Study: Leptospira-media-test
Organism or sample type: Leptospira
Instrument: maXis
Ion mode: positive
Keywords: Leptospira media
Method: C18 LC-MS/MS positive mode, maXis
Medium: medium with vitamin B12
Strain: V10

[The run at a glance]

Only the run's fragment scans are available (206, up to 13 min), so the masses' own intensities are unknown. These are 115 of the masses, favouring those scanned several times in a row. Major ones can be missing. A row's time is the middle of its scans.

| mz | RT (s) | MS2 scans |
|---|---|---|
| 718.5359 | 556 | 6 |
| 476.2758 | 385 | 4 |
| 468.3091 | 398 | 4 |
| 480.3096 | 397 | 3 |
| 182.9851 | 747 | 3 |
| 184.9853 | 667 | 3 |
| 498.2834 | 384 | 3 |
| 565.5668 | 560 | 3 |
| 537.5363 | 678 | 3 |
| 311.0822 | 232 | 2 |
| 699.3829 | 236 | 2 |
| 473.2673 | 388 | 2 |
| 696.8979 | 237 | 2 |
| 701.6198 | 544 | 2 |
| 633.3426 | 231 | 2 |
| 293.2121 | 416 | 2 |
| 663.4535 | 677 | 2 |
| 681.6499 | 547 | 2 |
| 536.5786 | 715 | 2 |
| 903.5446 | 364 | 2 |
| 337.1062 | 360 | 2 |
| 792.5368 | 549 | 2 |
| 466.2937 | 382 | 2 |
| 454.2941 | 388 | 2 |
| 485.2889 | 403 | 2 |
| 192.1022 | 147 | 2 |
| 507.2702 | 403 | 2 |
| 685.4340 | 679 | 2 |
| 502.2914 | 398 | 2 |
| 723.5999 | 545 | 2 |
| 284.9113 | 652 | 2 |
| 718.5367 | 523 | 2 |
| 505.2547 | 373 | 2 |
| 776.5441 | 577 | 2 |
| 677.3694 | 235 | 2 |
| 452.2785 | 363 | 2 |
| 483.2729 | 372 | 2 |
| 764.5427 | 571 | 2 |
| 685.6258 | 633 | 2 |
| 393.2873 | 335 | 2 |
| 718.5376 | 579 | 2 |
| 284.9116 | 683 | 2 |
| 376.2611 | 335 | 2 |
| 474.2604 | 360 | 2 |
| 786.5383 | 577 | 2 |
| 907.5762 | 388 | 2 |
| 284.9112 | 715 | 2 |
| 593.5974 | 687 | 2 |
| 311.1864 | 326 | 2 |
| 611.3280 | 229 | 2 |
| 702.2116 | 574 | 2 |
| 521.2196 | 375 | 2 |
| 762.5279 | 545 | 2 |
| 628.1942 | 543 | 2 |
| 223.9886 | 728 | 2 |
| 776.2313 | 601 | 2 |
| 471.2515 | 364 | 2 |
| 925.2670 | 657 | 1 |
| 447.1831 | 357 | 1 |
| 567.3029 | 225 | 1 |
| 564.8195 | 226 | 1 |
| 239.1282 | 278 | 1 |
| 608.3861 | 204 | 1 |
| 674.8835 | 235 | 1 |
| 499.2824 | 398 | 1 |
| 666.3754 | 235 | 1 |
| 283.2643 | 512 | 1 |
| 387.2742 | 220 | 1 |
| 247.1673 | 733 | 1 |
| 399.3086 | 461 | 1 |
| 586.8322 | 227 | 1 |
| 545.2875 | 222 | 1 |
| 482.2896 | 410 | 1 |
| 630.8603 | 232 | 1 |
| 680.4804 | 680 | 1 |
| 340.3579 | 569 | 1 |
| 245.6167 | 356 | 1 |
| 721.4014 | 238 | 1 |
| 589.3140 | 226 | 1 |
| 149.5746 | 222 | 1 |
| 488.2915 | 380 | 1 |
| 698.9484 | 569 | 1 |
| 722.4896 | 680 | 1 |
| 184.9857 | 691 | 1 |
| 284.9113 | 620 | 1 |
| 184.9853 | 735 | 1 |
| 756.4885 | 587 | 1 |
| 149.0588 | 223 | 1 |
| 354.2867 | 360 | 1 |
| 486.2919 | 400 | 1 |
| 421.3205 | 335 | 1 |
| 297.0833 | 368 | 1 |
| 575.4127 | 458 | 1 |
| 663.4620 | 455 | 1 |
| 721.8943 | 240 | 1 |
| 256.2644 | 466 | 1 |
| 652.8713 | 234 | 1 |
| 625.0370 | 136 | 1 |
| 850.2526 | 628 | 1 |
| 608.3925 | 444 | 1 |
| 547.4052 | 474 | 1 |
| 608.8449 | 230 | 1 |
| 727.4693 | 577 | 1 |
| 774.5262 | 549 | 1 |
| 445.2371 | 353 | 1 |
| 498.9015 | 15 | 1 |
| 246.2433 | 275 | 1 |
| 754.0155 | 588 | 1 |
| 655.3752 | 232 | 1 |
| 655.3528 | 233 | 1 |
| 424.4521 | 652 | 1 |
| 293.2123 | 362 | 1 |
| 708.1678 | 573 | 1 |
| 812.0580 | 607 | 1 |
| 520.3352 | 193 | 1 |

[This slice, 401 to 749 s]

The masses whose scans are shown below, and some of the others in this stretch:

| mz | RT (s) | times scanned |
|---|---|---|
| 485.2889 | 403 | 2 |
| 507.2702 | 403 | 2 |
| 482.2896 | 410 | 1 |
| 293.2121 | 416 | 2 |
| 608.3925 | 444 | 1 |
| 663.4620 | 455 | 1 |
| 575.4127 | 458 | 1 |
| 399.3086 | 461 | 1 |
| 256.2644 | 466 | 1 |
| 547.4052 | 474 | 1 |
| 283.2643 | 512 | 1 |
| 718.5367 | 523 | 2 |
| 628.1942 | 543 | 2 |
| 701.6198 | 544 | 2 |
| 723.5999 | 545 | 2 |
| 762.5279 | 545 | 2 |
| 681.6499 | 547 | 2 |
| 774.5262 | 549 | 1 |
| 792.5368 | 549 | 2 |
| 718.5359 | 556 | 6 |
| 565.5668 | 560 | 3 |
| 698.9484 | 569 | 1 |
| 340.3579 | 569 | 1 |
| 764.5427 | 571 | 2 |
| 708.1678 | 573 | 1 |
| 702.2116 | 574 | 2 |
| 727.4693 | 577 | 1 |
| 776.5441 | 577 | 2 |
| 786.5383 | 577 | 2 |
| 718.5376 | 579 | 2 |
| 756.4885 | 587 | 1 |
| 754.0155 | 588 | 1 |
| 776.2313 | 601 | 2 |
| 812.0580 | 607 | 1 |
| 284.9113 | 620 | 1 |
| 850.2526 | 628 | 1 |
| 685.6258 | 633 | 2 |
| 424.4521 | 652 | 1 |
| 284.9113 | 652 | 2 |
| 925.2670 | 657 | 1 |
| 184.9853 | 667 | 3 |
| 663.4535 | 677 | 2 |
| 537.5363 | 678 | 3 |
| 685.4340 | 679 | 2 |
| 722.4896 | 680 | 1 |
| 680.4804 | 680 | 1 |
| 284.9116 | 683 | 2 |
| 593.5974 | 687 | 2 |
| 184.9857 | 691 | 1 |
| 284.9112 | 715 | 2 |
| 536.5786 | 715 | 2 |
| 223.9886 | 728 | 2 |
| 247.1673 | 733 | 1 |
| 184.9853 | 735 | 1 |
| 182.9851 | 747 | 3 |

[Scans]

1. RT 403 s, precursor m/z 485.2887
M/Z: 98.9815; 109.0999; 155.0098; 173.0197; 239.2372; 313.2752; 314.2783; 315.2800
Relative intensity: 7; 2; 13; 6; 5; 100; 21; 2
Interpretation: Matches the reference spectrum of LPG 16:0: C22H45O9P, ion [M+H]+. Branching and the place of the chain on the backbone are not determined. (lysophosphatidylglycerol).
Peaks: 155.0098 C3H8O5P+; 239.2372 C16H31O+; 313.2752 C19H37O3+

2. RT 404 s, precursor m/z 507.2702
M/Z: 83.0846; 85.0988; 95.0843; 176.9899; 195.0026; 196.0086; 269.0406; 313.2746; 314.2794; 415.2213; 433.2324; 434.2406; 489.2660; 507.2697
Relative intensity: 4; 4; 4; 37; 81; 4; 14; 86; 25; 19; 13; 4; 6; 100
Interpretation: Elutes with scan 1, and the two masses fit one molecule, C22H45O9P, as [M+H]+ there and [M+Na]+ here. [M+Na]+ of LPG 16:0, C22H45O9P. (p = 0.91).
Peaks: 83.0846 C6H11+; 195.0026 C3H9NaO6P+; 313.2746 C19H37O3+; 415.2213 C19H37NaO6P+ (loss of C3H8O3); 507.2697 precursor

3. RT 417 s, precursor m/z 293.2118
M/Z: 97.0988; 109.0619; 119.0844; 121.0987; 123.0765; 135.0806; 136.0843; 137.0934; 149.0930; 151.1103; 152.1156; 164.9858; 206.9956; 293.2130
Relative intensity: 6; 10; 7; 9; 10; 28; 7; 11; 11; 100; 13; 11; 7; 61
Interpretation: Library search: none. Formula: undetermined. By mass alone: 135.0806 C9H11O+.

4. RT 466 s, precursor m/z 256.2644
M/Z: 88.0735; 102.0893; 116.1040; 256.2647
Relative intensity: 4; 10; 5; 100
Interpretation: Ion formula C16H34NO+; adduct and structure open.

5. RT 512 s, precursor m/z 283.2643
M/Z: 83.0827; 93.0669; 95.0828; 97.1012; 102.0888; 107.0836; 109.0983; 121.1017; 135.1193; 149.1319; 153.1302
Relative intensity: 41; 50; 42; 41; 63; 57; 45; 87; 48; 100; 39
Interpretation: Best ion formula, uncertain: C18H35O2+. A better scan would help confirm this. Much of the strong signal is not assigned to this ion.

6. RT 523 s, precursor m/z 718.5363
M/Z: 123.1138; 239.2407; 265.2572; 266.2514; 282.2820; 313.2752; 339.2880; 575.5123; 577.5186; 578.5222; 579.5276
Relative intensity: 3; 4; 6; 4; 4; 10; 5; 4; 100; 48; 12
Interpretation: PE 34:1, C39H76NO8P, [M+H]+; phosphatidylethanolamine by its class-specific fragments. Sum composition; the individual chains are not resolved.
Peaks: 313.2752 C19H37O3+; 339.2880 C21H39O3+; 577.5186 C37H69O4+

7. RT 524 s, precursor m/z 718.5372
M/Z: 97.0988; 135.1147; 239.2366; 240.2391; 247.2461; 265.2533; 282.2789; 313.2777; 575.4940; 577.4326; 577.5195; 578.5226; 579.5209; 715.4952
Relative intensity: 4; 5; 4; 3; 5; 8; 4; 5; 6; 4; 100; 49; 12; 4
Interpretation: Lipid: PE 34:1 (C39H76NO8P, [M+H]+).
Peaks: 265.2533 C18H33O+; 282.2789 C18H36NO+; 577.5195 C37H69O4+

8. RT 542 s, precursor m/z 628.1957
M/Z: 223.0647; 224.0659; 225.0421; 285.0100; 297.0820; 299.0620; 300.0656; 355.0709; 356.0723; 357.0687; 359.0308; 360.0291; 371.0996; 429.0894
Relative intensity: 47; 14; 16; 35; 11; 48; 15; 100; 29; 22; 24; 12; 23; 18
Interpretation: Likely siloxane background ion. (p = 0.95)

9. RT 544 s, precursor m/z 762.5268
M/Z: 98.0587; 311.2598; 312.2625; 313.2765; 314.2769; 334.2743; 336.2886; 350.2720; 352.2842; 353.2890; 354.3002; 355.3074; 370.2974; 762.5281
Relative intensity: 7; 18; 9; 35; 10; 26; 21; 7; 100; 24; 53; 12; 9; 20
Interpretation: [M+H]+ of C40H76NO10P; a weak lead is CCCCCCCCC=CCCCCCCCC(=O)NC(COP(=O)(O)OCC(O)COC(=O)CCCCCCCCCCCCCCC)C(=O)O or something close to it. (p = 0.57). Likely class: Glycerophospholipids.
Peaks: 313.2765 C22H35N+•; 334.2743 C21H36NO2+; 336.2886 C21H38NO2+; 352.2842 C21H38NO3+; 354.3002 C21H40NO3+; 762.5281 precursor

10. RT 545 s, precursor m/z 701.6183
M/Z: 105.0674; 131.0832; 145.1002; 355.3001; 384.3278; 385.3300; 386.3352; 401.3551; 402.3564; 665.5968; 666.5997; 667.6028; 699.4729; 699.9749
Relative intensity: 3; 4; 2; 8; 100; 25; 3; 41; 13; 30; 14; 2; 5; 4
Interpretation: Best ion formula, uncertain: C44H81N2O4+. (p = 0.67). Likely class: Fatty Acyls.
Ranked candidates for C44H80N2O4 [M+H]+: CCCCCCC(O)CCCCCCCCCCC(=O)NCc1cccc(CNC(=O)CCCCCCCCCCC(O)CCCCCC)c1: 0.28; CCCCCCC(O)CCCCCCCCCCC(=O)NCc1ccc(CNC(=O)CCCCCCCCCCC(O)CCCCCC)cc1: 0.17; CCCCCCCC(O)CCCCCCCCCC(=O)NCc1cccc(CNC(=O)CCCCCCCCCC(O)CCCCCCC)c1: 0.03; something else: 0.52
Peaks: 355.3001 C25H39O+; 384.3278 C26H42NO+; 665.5968 C44H77N2O2+ (loss of 2 H2O)

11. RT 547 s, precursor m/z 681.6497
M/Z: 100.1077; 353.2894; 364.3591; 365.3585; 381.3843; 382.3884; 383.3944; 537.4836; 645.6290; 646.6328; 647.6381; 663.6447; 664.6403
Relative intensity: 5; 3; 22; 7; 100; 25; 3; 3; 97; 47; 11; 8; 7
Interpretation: [M+H]+ of C42H84N2O4; a weak lead is CCCCCCC(O)CCCCCCCCCCC(=O)NCCCCCCNC(=O)CCCCCCCCCCC(O)CCCCCC or something close to it. (p = 0.51). Likely class: Fatty Acyls.
Peaks: 364.3591 C24H46NO+; 381.3843 C24H49N2O+; 645.6290 C42H81N2O2+ (loss of 2 H2O)

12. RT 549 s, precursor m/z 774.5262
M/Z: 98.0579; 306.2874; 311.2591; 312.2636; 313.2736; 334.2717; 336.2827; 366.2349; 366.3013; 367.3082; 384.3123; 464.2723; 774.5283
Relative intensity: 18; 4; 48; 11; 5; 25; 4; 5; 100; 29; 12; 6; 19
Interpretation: [M+H]+ of C41H76NO10P; probably CCCCCCC=CCCCCCCCC(=O)OCC(O)COP(=O)(O)OCC(NC(=O)CCCCCCCC=CCCCCCCCCC)C(=O)O or a near isomer. (p = 0.72).
Peaks: 311.2591 C19H35O3+; 313.2736 C19H37O3+; 366.3013 C22H40NO3+; 384.3123 C22H42NO4+; 774.5283 precursor

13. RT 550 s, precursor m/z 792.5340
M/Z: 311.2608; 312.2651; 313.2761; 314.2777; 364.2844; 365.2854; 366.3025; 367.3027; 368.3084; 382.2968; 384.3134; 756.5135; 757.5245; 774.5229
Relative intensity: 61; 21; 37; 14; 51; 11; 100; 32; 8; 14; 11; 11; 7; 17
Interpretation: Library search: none. Formula: undetermined. Neutral losses: H2O to 774.5229, 2 H2O to 756.5135.

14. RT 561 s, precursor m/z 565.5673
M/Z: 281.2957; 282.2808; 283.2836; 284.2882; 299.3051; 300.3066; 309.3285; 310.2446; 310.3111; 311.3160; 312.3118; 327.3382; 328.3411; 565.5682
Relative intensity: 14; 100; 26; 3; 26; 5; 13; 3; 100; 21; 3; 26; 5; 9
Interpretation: Best ion formula, uncertain: C36H73N2O2+. The call may need more than this one scan. (p = 0.83).
Ranked candidates for C36H72N2O2 [M+H]+: N-[2-(hexadecanoylamino)ethyl]octadecanamide, CCCCCCCCCCCCCCCCCC(=O)NCCNC(=O)CCCCCCCCCCCCCCC: 0.11; CCCCCCCCCCCCCCCC(=O)NCCN(CC)C(=O)CCCCCCCCCCCCCCC (in silico): 0.05; something else: 0.84
Peaks: 281.2957 C18H37N2+; 299.3051 C18H39N2O+; 310.3111 C20H40NO+; 327.3382 C20H43N2O+; 565.5682 precursor

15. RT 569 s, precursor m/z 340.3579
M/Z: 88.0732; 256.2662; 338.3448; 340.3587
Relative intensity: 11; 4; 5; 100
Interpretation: Ion formula C22H46NO+; adduct and structure open. A better scan would help confirm this.

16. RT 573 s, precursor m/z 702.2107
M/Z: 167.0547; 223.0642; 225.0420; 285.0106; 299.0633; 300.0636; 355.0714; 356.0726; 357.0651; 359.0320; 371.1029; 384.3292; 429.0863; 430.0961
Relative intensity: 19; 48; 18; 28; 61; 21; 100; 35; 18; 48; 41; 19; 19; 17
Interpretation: Likely siloxane background ion. (p = 0.95)

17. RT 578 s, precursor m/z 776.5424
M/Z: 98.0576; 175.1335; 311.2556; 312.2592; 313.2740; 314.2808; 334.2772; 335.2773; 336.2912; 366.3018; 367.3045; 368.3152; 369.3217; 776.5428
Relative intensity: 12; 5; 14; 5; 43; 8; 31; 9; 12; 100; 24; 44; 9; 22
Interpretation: [M+H]+ of C41H78NO10P; a weak lead is CCCCCCCCCC=CCCCCCCCC(=O)NC(COP(=O)(O)OCC(O)COC(=O)CCCCCCCCCCCCCCC)C(=O)O or something close to it. (p = 0.55). Likely class: Glycerophospholipids.
Peaks: 175.1335 C9H19O3+; 313.2740 C19H37O3+; 335.2773 C18H39O5+; 336.2912 C21H38NO2+; 366.3018 C22H40NO3+; 368.3152 C22H42NO3+; 776.5428 precursor

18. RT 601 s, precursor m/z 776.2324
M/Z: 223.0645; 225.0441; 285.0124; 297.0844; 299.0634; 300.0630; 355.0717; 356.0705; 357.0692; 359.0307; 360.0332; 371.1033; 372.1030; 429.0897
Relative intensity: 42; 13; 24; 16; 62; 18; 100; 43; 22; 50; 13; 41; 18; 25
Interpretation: Likely siloxane background ion. (p = 0.95)

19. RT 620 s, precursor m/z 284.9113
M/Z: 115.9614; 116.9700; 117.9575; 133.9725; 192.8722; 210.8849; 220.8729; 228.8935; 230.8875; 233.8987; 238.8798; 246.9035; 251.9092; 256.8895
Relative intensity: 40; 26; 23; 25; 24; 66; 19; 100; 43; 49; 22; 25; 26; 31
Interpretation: Likely inorganic or metal-containing ion. (p = 0.80)

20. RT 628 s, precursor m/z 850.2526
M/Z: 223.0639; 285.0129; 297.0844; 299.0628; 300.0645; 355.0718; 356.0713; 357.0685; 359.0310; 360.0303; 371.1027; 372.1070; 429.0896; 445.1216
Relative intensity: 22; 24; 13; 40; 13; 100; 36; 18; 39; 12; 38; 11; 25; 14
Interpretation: Likely siloxane background ion. (p = 0.95)

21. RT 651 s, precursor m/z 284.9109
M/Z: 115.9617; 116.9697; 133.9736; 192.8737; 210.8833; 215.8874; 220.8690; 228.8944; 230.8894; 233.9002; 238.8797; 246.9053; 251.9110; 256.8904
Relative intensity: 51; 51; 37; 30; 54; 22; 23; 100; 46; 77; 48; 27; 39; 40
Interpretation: Likely inorganic or metal-containing ion. (p = 0.80)

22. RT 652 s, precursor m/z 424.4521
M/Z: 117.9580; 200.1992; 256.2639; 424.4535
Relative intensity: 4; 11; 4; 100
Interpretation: Best ion formula, uncertain: C28H58NO+.

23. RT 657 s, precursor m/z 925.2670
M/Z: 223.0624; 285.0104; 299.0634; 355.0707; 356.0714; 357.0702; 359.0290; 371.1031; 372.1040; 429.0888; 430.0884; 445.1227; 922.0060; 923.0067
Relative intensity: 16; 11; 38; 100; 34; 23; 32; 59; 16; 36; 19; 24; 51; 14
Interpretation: Likely siloxane background ion. (p = 0.95)

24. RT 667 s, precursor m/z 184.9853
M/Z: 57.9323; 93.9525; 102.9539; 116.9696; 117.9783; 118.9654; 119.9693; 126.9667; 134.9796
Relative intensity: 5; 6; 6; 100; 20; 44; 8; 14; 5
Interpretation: Likely inorganic or metal-containing ion. (p = 0.80)

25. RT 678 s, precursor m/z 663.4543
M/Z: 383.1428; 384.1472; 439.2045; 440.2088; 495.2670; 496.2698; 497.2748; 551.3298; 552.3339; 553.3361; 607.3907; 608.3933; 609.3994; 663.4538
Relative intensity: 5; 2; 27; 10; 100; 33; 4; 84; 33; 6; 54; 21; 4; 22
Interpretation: Tris(2,4-di-tert-butylphenyl)phosphate, C42H63O4P, [M+H]+, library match (level 2). SMILES CC(C)(C)c1ccc(OP(=O)(Oc2ccc(C(C)(C)C)cc2C(C)(C)C)Oc2ccc(C(C)(C)C)cc2C(C)(C)C)c(C(C)(C)C)c1. Belongs to Organic phosphoric acids and derivatives.
Peaks: 383.1428 C22H24O4P+; 439.2045 C26H32O4P+; 495.2670 C30H40O4P+; 551.3298 C34H48O4P+; 607.3907 C38H56O4P+ (loss of C4H8); 663.4538 precursor

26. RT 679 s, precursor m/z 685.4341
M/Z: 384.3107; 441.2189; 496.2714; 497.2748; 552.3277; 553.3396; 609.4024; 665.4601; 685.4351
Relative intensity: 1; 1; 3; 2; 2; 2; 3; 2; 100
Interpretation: Elutes with scan 25, and together they fit one molecule, C42H63O4P, as [M+H]+ there and [M+Na]+ here. [M+Na]+ of C42H63O4P, probably Tris(2,4-di-tert-butylphenyl)phosphate, CC(C)(C)c1ccc(OP(=O)(Oc2ccc(C(C)(C)C)cc2C(C)(C)C)Oc2ccc(C(C)(C)C)cc2C(C)(C)C)c(C(C)(C)C)c1. (p = 0.73). Likely class: Organic phosphoric acids and derivatives. This ion alone may not settle the call.
Peaks: 553.3396 C32H51NaO4P+; 609.4024 C36H59NaO4P+ (loss of C6H4); 685.4351 precursor

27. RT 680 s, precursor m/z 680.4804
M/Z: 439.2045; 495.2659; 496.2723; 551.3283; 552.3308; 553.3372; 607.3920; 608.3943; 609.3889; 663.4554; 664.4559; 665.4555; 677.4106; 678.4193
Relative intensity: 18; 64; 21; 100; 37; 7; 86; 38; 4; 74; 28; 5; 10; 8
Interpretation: Appears at about the same time as scan 25, and the two masses fit one molecule, C42H63O4P, as [M+H]+ there and [M+NH4]+ here. [M+NH4]+ of C42H63O4P, probably Tris(2,4-di-tert-butylphenyl)phosphate, CC(C)(C)c1ccc(OP(=O)(Oc2ccc(C(C)(C)C)cc2C(C)(C)C)Oc2ccc(C(C)(C)C)cc2C(C)(C)C)c(C(C)(C)C)c1. (p = 0.80). Likely class: Organic phosphoric acids and derivatives.
Ranked candidates for C42H63O4P [M+NH4]+: Tris(2,4-di-tert-butylphenyl)phosphate, CC(C)(C)c1ccc(OP(=O)(Oc2ccc(C(C)(C)C)cc2C(C)(C)C)Oc2ccc(C(C)(C)C)cc2C(C)(C)C)c(C(C)(C)C)c1: 0.80; something else: 0.20
Peaks: 439.2045 C26H32O4P+; 495.2659 C30H40O4P+; 496.2723 C30H41O4P+•; 551.3283 C34H48O4P+; 607.3920 C38H56O4P+ (loss of C4H11N); 663.4554 C42H64O4P+ (loss of NH3)

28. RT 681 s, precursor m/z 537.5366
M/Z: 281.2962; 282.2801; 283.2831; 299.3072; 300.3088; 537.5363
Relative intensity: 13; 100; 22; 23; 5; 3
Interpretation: [M+H]+ of C34H68N2O2; a weak lead is N-[2-(hexadecanoylamino)ethyl]hexadecanamide, CCCCCCCCCCCCCCCC(=O)NCCNC(=O)CCCCCCCCCCCCCCC or something close to it. (p = 0.68). Likely class: Fatty Acyls.
Peaks: 281.2962 C18H37N2+; 282.2801 C18H36NO+; 299.3072 C18H39N2O+; 537.5363 precursor

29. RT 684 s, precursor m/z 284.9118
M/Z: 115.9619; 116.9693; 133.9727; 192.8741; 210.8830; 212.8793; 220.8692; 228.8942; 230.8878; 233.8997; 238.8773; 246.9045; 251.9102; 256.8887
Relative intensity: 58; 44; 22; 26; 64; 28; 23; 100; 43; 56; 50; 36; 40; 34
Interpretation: Likely inorganic or metal-containing ion. (p = 0.80)

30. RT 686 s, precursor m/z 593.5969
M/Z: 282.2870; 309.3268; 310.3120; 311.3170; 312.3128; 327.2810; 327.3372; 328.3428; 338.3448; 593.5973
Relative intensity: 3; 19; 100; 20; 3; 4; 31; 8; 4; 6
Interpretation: [M+H]+ of C38H76N2O2; probably CCCCCCCCCCCCCCCCCC(=O)NCCNC(=O)CCCCCCCCCCCCCCCCC or a near isomer. (p = 0.75). Likely class: Fatty Acyls.
Peaks: 309.3268 C20H41N2+; 310.3120 C20H40NO+; 327.3372 C20H43N2O+; 593.5973 precursor

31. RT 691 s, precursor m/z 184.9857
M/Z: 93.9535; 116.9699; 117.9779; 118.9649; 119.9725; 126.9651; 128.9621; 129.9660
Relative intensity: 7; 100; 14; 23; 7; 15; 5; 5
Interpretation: Likely inorganic or metal-containing ion. (p = 0.80)

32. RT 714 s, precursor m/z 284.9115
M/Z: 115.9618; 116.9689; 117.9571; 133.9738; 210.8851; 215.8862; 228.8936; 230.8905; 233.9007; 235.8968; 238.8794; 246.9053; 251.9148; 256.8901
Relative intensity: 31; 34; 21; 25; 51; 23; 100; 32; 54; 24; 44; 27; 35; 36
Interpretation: Likely inorganic or metal-containing ion. (p = 0.80)

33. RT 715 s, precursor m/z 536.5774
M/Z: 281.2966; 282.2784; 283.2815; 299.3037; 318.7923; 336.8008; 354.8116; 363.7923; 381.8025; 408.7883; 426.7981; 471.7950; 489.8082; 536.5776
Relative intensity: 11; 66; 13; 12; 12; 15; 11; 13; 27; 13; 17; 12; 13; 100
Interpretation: Likely inorganic or metal-containing ion. (p = 0.80)

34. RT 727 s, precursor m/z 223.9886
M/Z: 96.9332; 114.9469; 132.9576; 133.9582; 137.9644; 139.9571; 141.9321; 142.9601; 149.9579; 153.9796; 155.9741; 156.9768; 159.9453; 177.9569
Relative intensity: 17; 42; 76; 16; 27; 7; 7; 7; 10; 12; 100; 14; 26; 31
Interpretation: Likely inorganic or metal-containing ion. (p = 0.80)

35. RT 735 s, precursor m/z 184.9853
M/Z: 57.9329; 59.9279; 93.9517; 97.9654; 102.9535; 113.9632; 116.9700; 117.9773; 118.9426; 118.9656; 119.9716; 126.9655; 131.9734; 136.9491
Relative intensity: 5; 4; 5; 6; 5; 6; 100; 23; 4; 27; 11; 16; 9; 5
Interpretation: Likely inorganic or metal-containing ion. (p = 0.80)

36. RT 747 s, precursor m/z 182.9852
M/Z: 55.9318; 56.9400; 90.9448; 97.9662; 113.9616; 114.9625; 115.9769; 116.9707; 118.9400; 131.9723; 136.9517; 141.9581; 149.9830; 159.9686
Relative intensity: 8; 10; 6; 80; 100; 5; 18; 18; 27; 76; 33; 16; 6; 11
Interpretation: Likely inorganic or metal-containing ion. (p = 0.80)

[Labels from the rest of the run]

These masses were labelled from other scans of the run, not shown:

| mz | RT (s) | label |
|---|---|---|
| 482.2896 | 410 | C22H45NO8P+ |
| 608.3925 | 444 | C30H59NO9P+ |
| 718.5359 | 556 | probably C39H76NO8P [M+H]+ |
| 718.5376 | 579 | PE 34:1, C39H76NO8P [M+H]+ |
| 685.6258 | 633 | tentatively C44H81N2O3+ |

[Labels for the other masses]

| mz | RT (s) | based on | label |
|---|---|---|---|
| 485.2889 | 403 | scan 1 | putatively LPG 16:0, C22H45O9P [M+H]+ |
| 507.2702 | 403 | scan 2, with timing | probably [M+Na]+ of the molecule that gives 485.2889 (putatively LPG 16:0) |
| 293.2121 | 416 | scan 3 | unlabelled |
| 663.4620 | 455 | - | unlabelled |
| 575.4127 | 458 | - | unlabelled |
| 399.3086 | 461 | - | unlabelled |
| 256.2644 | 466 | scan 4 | probably C16H34NO+ |
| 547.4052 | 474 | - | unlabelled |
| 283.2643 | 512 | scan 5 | tentatively C18H35O2+ (the spectrum may be mixed) |
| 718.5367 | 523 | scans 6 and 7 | PE 34:1, C39H76NO8P [M+H]+ |
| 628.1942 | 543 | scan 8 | probably a siloxane background ion |
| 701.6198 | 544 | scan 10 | tentatively C44H81N2O4+ |
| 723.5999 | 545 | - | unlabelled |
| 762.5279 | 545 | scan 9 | tentatively CCCCCCCCC=CCCCCCCCC(=O)NC(COP(=O)(O)OCC(O)COC(=O)CCCCCCCCCCCCCCC)C(=O)O or an isomer, C40H76NO10P [M+H]+ |
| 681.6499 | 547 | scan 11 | tentatively CCCCCCC(O)CCCCCCCCCCC(=O)NCCCCCCNC(=O)CCCCCCCCCCC(O)CCCCCC or an isomer, C42H84N2O4 [M+H]+, usually a lab contaminant |
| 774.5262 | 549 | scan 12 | likely CCCCCCC=CCCCCCCCC(=O)OCC(O)COP(=O)(O)OCC(NC(=O)CCCCCCCC=CCCCCCCCCC)C(=O)O or an isomer, C41H76NO10P [M+H]+ |
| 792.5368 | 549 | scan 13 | unlabelled |
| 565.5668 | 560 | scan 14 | tentatively C36H73N2O2+ |
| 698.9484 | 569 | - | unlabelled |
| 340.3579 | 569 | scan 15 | probably C22H46NO+ |
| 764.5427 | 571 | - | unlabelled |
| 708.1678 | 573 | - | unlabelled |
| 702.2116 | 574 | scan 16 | probably a siloxane background ion |
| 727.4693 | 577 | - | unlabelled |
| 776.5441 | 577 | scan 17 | tentatively CCCCCCCCCC=CCCCCCCCC(=O)NC(COP(=O)(O)OCC(O)COC(=O)CCCCCCCCCCCCCCC)C(=O)O or an isomer, C41H78NO10P [M+H]+ |
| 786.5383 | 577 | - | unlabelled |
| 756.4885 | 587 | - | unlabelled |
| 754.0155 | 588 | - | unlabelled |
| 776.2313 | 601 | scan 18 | probably a siloxane background ion |
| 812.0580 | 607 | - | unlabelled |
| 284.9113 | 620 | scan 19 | probably an inorganic or metal-containing ion |
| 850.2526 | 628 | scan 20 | probably a siloxane background ion |
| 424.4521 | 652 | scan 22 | tentatively C28H58NO+ |
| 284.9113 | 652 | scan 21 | probably an inorganic or metal-containing ion |
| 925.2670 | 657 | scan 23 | probably a siloxane background ion |
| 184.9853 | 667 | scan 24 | probably an inorganic or metal-containing ion |
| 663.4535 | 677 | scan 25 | putatively Tris(2,4-di-tert-butylphenyl)phosphate, C42H63O4P [M+H]+, usually a lab contaminant |
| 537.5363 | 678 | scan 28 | tentatively N-[2-(hexadecanoylamino)ethyl]hexadecanamide or an isomer, C34H68N2O2 [M+H]+, usually a lab contaminant |
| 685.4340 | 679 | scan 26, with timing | probably [M+Na]+ of the molecule that gives 663.4535 (putatively Tris(2,4-di-tert-butylphenyl)phosphate), usually a lab contaminant |
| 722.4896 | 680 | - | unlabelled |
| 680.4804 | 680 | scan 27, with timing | probably [M+NH4]+ of the molecule that gives 663.4535 (putatively Tris(2,4-di-tert-butylphenyl)phosphate), usually a lab contaminant |
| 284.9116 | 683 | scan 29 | probably an inorganic or metal-containing ion |
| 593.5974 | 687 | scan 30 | likely CCCCCCCCCCCCCCCCCC(=O)NCCNC(=O)CCCCCCCCCCCCCCCCC or an isomer, C38H76N2O2 [M+H]+, usually a lab contaminant |
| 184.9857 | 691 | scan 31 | probably an inorganic or metal-containing ion |
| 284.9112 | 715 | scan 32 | probably an inorganic or metal-containing ion |
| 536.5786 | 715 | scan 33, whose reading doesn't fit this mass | unlabelled |
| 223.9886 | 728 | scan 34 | probably an inorganic or metal-containing ion |
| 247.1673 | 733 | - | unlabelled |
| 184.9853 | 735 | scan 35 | probably an inorganic or metal-containing ion |
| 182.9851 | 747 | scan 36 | probably an inorganic or metal-containing ion |

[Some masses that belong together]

- At 403 s, 2 masses probably come from one molecule, putatively LPG 16:0 (C22H45O9P): 485.2889 [M+H]+ and 507.2702 [M+Na]+.
- At 677 s, 3 masses probably come from one molecule, putatively Tris(2,4-di-tert-butylphenyl)phosphate (C42H63O4P), usually a lab contaminant: 663.4535 [M+H]+, 685.4340 [M+Na]+ and 680.4804 [M+NH4]+.